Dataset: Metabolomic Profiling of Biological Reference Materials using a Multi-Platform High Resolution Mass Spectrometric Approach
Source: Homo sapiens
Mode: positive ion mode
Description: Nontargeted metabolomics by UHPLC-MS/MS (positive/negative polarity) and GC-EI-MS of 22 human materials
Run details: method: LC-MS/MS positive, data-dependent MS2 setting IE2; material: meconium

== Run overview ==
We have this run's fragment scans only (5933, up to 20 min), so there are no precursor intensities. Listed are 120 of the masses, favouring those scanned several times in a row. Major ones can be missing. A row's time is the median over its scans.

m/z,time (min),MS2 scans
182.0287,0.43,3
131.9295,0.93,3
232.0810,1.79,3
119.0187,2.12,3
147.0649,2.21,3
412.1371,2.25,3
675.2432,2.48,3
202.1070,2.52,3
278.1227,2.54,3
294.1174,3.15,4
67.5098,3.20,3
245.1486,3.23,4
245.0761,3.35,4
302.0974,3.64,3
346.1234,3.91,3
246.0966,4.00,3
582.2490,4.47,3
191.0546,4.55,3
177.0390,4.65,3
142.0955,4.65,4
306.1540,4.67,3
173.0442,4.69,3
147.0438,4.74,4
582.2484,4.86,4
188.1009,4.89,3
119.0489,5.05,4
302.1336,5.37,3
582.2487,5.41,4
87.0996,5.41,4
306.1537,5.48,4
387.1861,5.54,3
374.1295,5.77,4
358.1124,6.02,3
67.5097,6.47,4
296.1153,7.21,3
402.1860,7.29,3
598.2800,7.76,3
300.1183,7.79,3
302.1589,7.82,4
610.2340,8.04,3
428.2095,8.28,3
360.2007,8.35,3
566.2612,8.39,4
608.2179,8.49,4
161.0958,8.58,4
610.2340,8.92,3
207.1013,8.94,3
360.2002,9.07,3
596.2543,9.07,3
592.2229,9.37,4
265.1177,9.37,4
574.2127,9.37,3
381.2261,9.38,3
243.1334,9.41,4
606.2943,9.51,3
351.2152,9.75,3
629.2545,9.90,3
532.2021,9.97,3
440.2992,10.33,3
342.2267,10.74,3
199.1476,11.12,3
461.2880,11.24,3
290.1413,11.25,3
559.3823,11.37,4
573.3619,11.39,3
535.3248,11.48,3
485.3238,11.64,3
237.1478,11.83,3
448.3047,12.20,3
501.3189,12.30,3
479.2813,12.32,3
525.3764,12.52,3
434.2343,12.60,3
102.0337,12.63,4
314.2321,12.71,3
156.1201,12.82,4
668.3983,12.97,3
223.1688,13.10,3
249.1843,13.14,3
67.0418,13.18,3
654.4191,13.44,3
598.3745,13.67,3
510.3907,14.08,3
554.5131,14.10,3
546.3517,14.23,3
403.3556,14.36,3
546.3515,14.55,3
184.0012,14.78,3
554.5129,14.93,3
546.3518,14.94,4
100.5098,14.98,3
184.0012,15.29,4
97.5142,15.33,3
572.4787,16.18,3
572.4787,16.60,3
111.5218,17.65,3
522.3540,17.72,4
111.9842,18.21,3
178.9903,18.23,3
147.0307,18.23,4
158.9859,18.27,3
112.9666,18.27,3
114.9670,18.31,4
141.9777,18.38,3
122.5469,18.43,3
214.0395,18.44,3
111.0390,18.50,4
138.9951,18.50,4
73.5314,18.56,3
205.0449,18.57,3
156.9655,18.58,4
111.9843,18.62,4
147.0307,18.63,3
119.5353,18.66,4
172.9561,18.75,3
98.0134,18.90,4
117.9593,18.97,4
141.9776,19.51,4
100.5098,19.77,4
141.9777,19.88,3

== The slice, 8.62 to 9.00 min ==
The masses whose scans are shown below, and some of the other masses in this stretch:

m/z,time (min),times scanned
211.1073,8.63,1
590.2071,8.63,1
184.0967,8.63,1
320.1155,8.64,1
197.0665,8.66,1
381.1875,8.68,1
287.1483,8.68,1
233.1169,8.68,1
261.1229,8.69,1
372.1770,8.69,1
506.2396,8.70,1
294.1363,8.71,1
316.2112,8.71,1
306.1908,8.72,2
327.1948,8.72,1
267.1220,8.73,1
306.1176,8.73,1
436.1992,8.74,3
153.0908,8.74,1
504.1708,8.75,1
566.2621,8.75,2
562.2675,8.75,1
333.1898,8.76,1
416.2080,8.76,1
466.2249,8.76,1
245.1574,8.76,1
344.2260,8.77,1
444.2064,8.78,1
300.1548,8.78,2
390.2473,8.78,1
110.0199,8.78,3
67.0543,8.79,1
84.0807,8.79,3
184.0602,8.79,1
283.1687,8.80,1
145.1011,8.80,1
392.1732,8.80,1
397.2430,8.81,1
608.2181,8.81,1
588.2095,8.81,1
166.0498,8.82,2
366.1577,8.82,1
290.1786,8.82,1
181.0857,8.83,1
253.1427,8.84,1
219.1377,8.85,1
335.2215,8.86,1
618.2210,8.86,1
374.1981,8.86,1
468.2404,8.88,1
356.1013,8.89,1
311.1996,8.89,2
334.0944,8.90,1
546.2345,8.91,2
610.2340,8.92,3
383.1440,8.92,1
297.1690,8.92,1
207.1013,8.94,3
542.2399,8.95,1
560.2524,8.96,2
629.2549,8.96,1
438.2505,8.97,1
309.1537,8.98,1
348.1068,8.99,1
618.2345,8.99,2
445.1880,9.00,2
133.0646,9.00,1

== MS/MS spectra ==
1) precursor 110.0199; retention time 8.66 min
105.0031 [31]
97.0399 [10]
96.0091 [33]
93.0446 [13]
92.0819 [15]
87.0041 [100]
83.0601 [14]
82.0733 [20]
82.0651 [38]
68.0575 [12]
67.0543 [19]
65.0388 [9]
Likely inorganic or metal-containing ion. This scan alone may not settle the call. Estimated probability 0.90.

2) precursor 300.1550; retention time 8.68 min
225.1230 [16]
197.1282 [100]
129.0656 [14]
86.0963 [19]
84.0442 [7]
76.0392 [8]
Ion formula C13H22N3O5+; adduct and structure open. Estimated probability 1.00. Likely class: Polypeptides.
Assigned peaks:
76.0392 = C2H6NO2+
84.0442 = C4H6NO+
86.0963 = C5H12N+
129.0656 = C5H9N2O2+ (C8H13NO3 lost)
197.1282 = C10H17N2O2+ (C3H5NO3 lost)
225.1230 = C11H17N2O3+ (C2H5NO2 lost)

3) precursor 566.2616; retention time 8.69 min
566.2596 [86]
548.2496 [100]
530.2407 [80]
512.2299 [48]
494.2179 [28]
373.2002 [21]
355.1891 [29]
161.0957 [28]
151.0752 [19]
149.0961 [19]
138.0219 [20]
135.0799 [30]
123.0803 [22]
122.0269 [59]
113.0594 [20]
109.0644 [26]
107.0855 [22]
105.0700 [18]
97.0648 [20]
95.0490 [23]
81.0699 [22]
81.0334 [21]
Ion formula probably C25H44NO11S+. Another ion of the same compound would help confirm this. Estimated probability 0.66.
Assigned peaks:
81.0334 = C5H5O+
81.0699 = C6H9+
95.0490 = C6H7O+
97.0648 = C6H9O+
105.0700 = C8H9+
107.0855 = C8H11+
109.0644 = C7H9O+
113.0594 = C6H9O2+
122.0269 = C3H8NO2S+
123.0803 = C8H11O+
135.0799 = C9H11O+
138.0219 = C3H8NO3S+
149.0961 = C10H13O+
151.0752 = C9H11O2+
161.0957 = C11H13O+
355.1891 = C22H27O4+
373.2002 = C22H29O5+
494.2179 = C22H38O10S+•
512.2299 = C25H38NO8S+ (3 H2O lost)
530.2407 = C25H40NO9S+ (2 H2O lost)
548.2496 = C25H42NO10S+ (H2O lost)
566.2596 = C25H44NO11S+ (precursor)

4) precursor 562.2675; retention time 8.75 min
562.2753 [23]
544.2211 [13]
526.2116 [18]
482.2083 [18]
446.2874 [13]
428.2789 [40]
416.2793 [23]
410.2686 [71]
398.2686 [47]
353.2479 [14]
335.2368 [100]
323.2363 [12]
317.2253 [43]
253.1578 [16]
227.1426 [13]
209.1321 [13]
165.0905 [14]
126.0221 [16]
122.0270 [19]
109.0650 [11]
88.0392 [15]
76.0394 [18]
Ion C26H44NO10S+, likely [M+H]+ of C26H43NO10S; structure open. Estimated probability 0.78. Likely class: Steroids and steroid derivatives.
Assigned peaks:
76.0394 = C2H6NO2+
88.0392 = C3H6NO2+
109.0650 = C7H9O+
122.0270 = C3H8NO2S+
126.0221 = C2H8NO3S+
165.0905 = C10H13O2+
209.1321 = C16H17+
227.1426 = C16H19O+
253.1578 = C18H21O+
317.2253 = C24H29+
323.2363 = C23H31O+
335.2368 = C24H31O+
353.2479 = C24H33O2+
398.2686 = C25H36NO3+
416.2793 = C25H38NO4+

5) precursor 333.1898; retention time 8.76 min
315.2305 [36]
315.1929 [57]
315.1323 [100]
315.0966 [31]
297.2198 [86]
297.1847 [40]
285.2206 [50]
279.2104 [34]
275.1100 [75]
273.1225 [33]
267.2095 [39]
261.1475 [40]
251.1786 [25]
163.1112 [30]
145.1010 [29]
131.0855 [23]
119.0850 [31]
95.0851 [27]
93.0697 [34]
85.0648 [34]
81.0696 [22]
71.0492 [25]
Small ions: 145.1010 C11H13+, 131.0855 C10H11+, 119.0850 C9H11+, 95.0851 C7H11+, 93.0697 C7H9+, 85.0648 C5H9O+, 81.0696 C6H9+, 71.0492 C4H7O+. Formula: undetermined. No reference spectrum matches.

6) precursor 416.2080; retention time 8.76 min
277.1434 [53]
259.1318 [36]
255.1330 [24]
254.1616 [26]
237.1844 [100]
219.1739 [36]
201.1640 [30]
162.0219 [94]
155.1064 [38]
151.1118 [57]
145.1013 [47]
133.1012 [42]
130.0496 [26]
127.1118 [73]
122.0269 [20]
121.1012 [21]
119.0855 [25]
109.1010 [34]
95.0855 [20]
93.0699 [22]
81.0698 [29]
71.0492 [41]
Small ions: 155.1064 C9H15O2+, 151.1118 C10H15O+, 145.1013 C11H13+, 133.1012 C10H13+, 130.0496 C5H8NO3+, 127.1118 C8H15O+, 121.1012 C9H13+, 119.0855 C9H11+, 109.1010 C8H13+, 95.0855 C7H11+, 93.0699 C7H9+, 81.0698 C6H9+, 71.0492 C4H7O+. Formula: undetermined. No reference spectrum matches.

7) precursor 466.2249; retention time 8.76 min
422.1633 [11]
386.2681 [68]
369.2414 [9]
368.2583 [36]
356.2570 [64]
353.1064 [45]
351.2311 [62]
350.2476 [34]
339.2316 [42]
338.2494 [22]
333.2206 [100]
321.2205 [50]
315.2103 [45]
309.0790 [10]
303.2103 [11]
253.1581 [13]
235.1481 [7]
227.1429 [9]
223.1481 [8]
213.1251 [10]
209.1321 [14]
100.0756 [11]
Ion formula probably C24H36NO6S+. Estimated probability 0.57.
Assigned peaks:
100.0756 = C5H10NO+
209.1321 = C16H17+
223.1481 = C17H19+
227.1429 = C16H19O+
235.1481 = C18H19+
253.1581 = C18H21O+
303.2103 = C23H27+
309.0790 = C15H17O5S+ (C9H19NO lost)
321.2205 = C23H29O+
339.2316 = C23H31O2+ (CH5NO4S lost)
356.2570 = C23H34NO2+ (CH2O4S lost)
368.2583 = C24H34NO2+ (H2O4S lost)
369.2414 = C24H33O3+ (H3NO3S lost)
386.2681 = C24H36NO3+ (SO3 lost)
422.1633 = C21H28NO6S+ (C3H8 lost)

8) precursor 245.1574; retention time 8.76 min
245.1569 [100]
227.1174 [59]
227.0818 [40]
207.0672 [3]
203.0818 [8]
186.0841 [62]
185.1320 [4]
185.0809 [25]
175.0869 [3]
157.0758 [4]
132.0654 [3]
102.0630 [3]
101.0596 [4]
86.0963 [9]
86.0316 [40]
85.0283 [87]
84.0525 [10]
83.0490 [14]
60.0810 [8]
Precursor loses C3H9N to 186.0841. Small ions: 86.0963 C5H12N+, 85.0283 C4H5O2+, 83.0490 C5H7O+, 60.0810 C3H10N+. Formula: undetermined. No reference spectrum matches.

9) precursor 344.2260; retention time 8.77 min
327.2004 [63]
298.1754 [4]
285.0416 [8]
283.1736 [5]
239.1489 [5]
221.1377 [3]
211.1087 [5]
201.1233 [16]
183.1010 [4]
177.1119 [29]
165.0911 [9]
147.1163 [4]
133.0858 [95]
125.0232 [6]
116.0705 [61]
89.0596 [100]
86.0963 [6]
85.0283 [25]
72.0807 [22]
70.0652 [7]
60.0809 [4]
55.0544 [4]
Ion formula C14H34NO8+; adduct and structure open. Estimated probability 1.00. Likely class: Organooxygen compounds.
Assigned peaks:
55.0544 = C4H7+
85.0283 = C4H5O2+
89.0596 = C4H9O2+
125.0232 = C6H5O3+
133.0858 = C6H13O3+
165.0911 = C10H13O2+
177.1119 = C8H17O4+
239.1489 = C10H23O6+ (C4H11NO2 lost)
327.2004 = C14H31O8+ (NH3 lost)

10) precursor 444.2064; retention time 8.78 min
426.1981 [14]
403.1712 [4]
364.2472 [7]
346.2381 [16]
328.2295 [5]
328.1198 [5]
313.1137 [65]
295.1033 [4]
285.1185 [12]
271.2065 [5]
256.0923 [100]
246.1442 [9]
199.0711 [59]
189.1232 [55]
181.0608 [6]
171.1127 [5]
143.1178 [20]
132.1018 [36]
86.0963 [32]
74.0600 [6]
Small ions: 143.1178 C7H15N2O+, 132.1018 C6H14NO2+, 86.0963 C5H12N+, 74.0600 C3H8NO+. Formula: undetermined. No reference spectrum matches.

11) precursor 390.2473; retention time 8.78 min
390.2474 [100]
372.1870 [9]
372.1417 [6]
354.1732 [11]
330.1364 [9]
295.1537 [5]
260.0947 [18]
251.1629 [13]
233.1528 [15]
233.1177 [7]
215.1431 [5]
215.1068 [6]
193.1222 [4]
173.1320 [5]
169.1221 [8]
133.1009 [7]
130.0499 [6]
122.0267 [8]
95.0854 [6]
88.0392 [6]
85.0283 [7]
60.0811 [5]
Small ions: 173.1320 C13H17+, 169.1221 C10H17O2+, 133.1009 C10H13+, 130.0499 C5H8NO3+, 95.0854 C7H11+, 88.0392 C3H6NO2+, 85.0283 C4H5O2+, 60.0811 C3H10N+. Formula: undetermined. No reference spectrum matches.

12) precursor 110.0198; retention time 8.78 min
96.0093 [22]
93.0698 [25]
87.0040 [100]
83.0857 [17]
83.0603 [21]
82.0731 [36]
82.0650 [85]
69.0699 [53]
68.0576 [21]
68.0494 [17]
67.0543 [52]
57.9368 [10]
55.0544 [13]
Likely inorganic or metal-containing ion. This scan alone may not settle the call. Estimated probability 0.90.

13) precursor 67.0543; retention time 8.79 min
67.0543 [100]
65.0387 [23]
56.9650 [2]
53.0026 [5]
Ion formula C5H7+; adduct and structure open. May be an in-source fragment.

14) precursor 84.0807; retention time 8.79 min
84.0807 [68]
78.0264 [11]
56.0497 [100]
Ion C5H10N+, likely [M+H]+ of C5H9N; structure open. This scan alone may not settle the call. Estimated probability 0.84.
Assigned peaks:
56.0497 = C3H6N+ (C2H4 lost)
84.0807 = C5H10N+ (precursor)
Candidates for C5H9N [M+H]+, with the chance of each:
1-methyl-1-azaspiro[2.2]pentane, CN1CC12CC2 0.06
2-Methylbutyronitrile, CCC(C)C#N 0.05
N-ethylcyclopropen-1-amine, CCNC1=CC1 0.03
not listed 0.86

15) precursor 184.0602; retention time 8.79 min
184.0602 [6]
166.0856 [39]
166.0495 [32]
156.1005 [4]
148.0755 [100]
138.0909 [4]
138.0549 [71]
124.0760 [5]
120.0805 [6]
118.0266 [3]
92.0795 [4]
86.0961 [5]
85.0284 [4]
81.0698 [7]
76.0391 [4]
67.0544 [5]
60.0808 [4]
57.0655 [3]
Ion formula probably C8H10NO4+.

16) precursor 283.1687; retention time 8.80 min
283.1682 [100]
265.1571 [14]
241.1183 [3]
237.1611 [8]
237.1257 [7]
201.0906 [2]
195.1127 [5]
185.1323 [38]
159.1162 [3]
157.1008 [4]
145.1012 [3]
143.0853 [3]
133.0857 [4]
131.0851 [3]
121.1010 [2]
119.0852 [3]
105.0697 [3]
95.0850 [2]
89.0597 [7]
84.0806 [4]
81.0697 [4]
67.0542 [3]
Ion formula C19H23O2+; adduct and structure open. Estimated probability 0.99.
Assigned peaks:
67.0542 = C5H7+
81.0697 = C6H9+
95.0850 = C7H11+ (C12H12O2 lost)
105.0697 = C8H9+ (C11H14O2 lost)
119.0852 = C9H11+ (C10H12O2 lost)
121.1010 = C9H13+ (C10H10O2 lost)
131.0851 = C10H11+ (C9H12O2 lost)
143.0853 = C11H11+ (C8H12O2 lost)
145.1012 = C11H13+ (C8H10O2 lost)
157.1008 = C12H13+ (C7H10O2 lost)
159.1162 = C12H15+ (C7H8O2 lost)
185.1323 = C14H17+ (C5H6O2 lost)
201.0906 = C13H13O2+ (C6H10 lost)
283.1682 = C19H23O2+ (precursor)
Candidates, with the chance of each:
adrenosterone, CC12CC(=O)C3C(CCC4=CC(=O)CCC43C)C1CCC2=O as [M+H-H2O]+ 0.07
C=C1CC2(C)C(=O)C=CC2C2CCC3=CC(=O)CCC3C12 as [M+H]+ 0.05
C=C1CC2C(CCC3(C)C(=O)CCC23)C2C=CC(=O)C=C12 as [M+H]+ 0.04
not listed 0.84

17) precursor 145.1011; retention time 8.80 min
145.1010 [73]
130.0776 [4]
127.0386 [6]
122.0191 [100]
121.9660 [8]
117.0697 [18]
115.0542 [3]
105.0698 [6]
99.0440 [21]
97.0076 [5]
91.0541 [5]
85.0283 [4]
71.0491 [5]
Ion formula probably C11H13+. Some main peaks are unassigned, so the spectrum may be mixed.

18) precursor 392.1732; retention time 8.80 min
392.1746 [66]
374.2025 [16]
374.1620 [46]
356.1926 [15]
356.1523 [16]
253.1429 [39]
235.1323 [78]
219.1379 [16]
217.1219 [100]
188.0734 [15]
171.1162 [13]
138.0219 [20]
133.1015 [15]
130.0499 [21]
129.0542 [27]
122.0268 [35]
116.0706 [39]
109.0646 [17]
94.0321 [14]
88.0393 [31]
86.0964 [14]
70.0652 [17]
Ion formula probably C17H30NO7S+. Estimated probability 0.86.
Assigned peaks:
70.0652 = C4H8N+
86.0964 = C5H12N+
88.0393 = C3H6NO2+
94.0321 = C2H8NOS+
109.0646 = C7H9O+
116.0706 = C5H10NO2+
122.0268 = C3H8NO2S+
129.0542 = C6H9O3+
130.0499 = C5H8NO3+
133.1015 = C10H13+
138.0219 = C3H8NO3S+
171.1162 = C13H15+
188.0734 = C8H14NO2S+
217.1219 = C14H17O2+
219.1379 = C14H19O2+
235.1323 = C14H19O3+
253.1429 = C14H21O4+ (C3H9NO3S lost)
356.1523 = C17H26NO5S+ (2 H2O lost)
374.1620 = C17H28NO6S+ (H2O lost)
392.1746 = C17H30NO7S+ (precursor)

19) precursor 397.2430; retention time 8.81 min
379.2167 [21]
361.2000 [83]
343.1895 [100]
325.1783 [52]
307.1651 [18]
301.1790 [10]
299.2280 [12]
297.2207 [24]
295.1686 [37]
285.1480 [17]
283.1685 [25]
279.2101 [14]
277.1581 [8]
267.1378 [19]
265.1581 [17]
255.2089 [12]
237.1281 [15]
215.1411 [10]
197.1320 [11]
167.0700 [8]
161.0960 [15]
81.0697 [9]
Small ions: 81.0697 C6H9+. Formula: undetermined. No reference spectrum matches.

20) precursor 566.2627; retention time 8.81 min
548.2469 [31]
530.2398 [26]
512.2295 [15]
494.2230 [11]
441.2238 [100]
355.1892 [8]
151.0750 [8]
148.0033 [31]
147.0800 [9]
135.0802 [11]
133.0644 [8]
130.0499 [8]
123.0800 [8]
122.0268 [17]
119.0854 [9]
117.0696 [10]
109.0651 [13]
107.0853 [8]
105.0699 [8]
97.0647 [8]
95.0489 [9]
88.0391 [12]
Small ions: 135.0802 C9H11O+, 130.0499 C5H8NO3+, 123.0800 C8H11O+, 119.0854 C9H11+, 117.0696 C9H9+, 109.0651 C7H9O+, 107.0853 C8H11+, 105.0699 C8H9+, 97.0647 C6H9O+, 95.0489 C6H7O+, 88.0391 C3H6NO2+. Formula: undetermined. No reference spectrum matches.

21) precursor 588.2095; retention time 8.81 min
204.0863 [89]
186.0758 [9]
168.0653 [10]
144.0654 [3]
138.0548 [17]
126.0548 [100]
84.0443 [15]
Small ions: 168.0653 C8H10NO3+, 138.0548 C7H8NO2+, 126.0548 C6H8NO2+, 84.0443 C4H6NO+. Ranked ion formulas (unconfirmed): C26H38NO12S+, score 0.19; C20H39NNaO17+, score 0.19. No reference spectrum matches.

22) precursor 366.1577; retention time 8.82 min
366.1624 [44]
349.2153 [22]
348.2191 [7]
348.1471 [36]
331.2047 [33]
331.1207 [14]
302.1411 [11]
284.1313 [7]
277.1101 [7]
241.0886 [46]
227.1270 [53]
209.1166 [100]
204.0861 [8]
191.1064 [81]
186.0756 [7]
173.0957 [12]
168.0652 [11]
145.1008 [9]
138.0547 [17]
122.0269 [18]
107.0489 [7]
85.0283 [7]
Ion C15H28NO7S+, likely [M+H]+ of C15H27NO7S; structure open. Estimated probability 0.99. Likely class: Carboxylic acids and derivatives.
Assigned peaks:
85.0283 = C4H5O2+
107.0489 = C7H7O+
122.0269 = C3H8NO2S+
138.0547 = C7H8NO2+
145.1008 = C11H13+
168.0652 = C8H10NO3+
173.0957 = C12H13O+
186.0756 = C8H12NO4+ (C7H16O3S lost)
191.1064 = C12H15O2+
204.0861 = C8H14NO5+ (C7H14O2S lost)
209.1166 = C12H17O3+
227.1270 = C12H19O4+ (C3H9NO3S lost)
241.0886 = C12H17O3S+
277.1101 = C12H21O5S+ (C3H7NO2 lost)
284.1313 = C14H22NO3S+
302.1411 = C14H24NO4S+ (CH2O2 + H2O lost)
331.1207 = C15H23O6S+ (H2O + NH3 lost)
348.1471 = C15H26NO6S+ (H2O lost)

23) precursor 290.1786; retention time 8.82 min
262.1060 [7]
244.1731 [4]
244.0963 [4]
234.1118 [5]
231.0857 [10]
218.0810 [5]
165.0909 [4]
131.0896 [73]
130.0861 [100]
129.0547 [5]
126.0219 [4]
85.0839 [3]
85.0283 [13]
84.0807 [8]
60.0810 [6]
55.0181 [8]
Small ions: 130.0861 C6H12NO2+, 129.0547 C6H9O3+, 85.0283 C4H5O2+, 84.0807 C5H10N+, 60.0810 C3H10N+, 55.0181 C3H3O+. Formula: undetermined. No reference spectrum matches.

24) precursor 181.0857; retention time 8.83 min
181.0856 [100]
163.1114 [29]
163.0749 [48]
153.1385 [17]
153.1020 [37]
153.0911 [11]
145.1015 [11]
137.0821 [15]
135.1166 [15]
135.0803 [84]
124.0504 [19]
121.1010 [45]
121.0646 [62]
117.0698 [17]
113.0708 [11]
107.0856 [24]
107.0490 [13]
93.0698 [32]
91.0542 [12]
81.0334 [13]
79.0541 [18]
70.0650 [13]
Precursor loses H2O to 163.0749, CH2O2 to 135.0803, C2H4O2 to 121.0646, C2H2O3 to 107.0856. Small ions: 153.0911 C9H13O2+, 135.0803 C9H11O+, 124.0504 C5H6N3O+, 121.1010 C9H13+, 121.0646 C8H9O+, 117.0698 C9H9+, 113.0708 C5H9N2O+, 107.0856 C8H11+, 107.0490 C7H7O+, 93.0698 C7H9+, 91.0542 C7H7+, 81.0334 C5H5O+, 79.0541 C6H7+, 70.0650 C4H8N+. Formula: undetermined. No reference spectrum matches.

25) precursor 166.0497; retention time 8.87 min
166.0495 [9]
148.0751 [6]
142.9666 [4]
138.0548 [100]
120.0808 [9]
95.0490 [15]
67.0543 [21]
Ion formula C8H8NO3+; adduct and structure open. May be an in-source fragment. Estimated probability 0.99.
Assigned peaks:
67.0543 = C5H7+ (C3HNO3 lost)
95.0490 = C6H7O+ (C2HNO2 lost)
138.0548 = C7H8NO2+ (CO lost)
166.0495 = C8H8NO3+ (precursor)

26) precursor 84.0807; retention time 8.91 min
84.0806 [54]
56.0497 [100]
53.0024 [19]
Ion formula probably C5H10N+. Estimated probability 0.72.
Assigned peaks:
56.0497 = C3H6N+ (C2H4 lost)
84.0806 = C5H10N+ (precursor)

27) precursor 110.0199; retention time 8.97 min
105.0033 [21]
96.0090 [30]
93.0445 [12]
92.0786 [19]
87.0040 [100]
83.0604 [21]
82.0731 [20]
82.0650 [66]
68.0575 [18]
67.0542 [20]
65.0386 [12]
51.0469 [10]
Likely inorganic or metal-containing ion. This scan alone may not settle the call. Estimated probability 0.90.

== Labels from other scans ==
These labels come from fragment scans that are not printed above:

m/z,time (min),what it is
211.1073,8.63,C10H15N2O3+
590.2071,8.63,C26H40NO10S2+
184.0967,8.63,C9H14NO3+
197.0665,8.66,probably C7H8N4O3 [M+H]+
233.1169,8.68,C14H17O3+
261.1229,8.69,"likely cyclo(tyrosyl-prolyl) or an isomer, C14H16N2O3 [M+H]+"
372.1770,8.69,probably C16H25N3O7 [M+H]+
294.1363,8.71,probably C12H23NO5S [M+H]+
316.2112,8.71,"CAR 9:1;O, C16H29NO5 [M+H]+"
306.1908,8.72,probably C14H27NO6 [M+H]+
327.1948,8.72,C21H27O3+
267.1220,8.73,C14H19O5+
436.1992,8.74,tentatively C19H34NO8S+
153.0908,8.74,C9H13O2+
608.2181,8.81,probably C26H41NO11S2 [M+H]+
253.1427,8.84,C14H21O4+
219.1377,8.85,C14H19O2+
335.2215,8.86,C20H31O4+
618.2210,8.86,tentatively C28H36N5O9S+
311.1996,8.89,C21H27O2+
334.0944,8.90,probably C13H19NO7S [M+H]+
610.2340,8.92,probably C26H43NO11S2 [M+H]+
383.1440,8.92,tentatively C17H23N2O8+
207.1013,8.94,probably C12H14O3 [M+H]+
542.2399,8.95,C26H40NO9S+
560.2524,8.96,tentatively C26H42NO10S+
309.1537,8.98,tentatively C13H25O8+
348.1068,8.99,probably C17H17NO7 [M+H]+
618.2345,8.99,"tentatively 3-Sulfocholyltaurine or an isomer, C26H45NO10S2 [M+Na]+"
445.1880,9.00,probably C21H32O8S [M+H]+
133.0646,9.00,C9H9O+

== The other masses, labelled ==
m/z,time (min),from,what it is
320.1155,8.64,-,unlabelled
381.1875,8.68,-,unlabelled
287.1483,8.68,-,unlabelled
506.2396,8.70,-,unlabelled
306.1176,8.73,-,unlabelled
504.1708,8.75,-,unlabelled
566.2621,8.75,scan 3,tentatively C25H44NO11S+
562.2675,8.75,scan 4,probably C26H43NO10S [M+H]+
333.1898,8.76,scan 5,unlabelled
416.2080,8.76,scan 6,unlabelled
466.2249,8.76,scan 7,tentatively C24H36NO6S+
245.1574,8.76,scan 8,unlabelled
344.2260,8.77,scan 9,C14H34NO8+
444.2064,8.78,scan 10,unlabelled
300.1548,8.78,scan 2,C13H22N3O5+
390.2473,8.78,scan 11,unlabelled
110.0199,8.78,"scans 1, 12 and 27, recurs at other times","probably an inorganic or metal-containing ion (perhaps background, or a peak's tail)"
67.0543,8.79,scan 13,probably C5H7+
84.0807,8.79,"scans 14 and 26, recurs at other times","probably C5H9N [M+H]+ (perhaps background, or a peak's tail)"
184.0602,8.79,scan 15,tentatively C8H10NO4+
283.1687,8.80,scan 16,C19H23O2+
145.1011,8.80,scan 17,tentatively C11H13+ (the spectrum may be mixed)
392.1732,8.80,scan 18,tentatively C17H30NO7S+
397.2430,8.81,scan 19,unlabelled
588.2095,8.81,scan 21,unlabelled
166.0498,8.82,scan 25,C8H8NO3+
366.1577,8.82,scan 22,probably C15H27NO7S [M+H]+
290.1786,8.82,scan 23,unlabelled
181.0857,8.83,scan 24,unlabelled
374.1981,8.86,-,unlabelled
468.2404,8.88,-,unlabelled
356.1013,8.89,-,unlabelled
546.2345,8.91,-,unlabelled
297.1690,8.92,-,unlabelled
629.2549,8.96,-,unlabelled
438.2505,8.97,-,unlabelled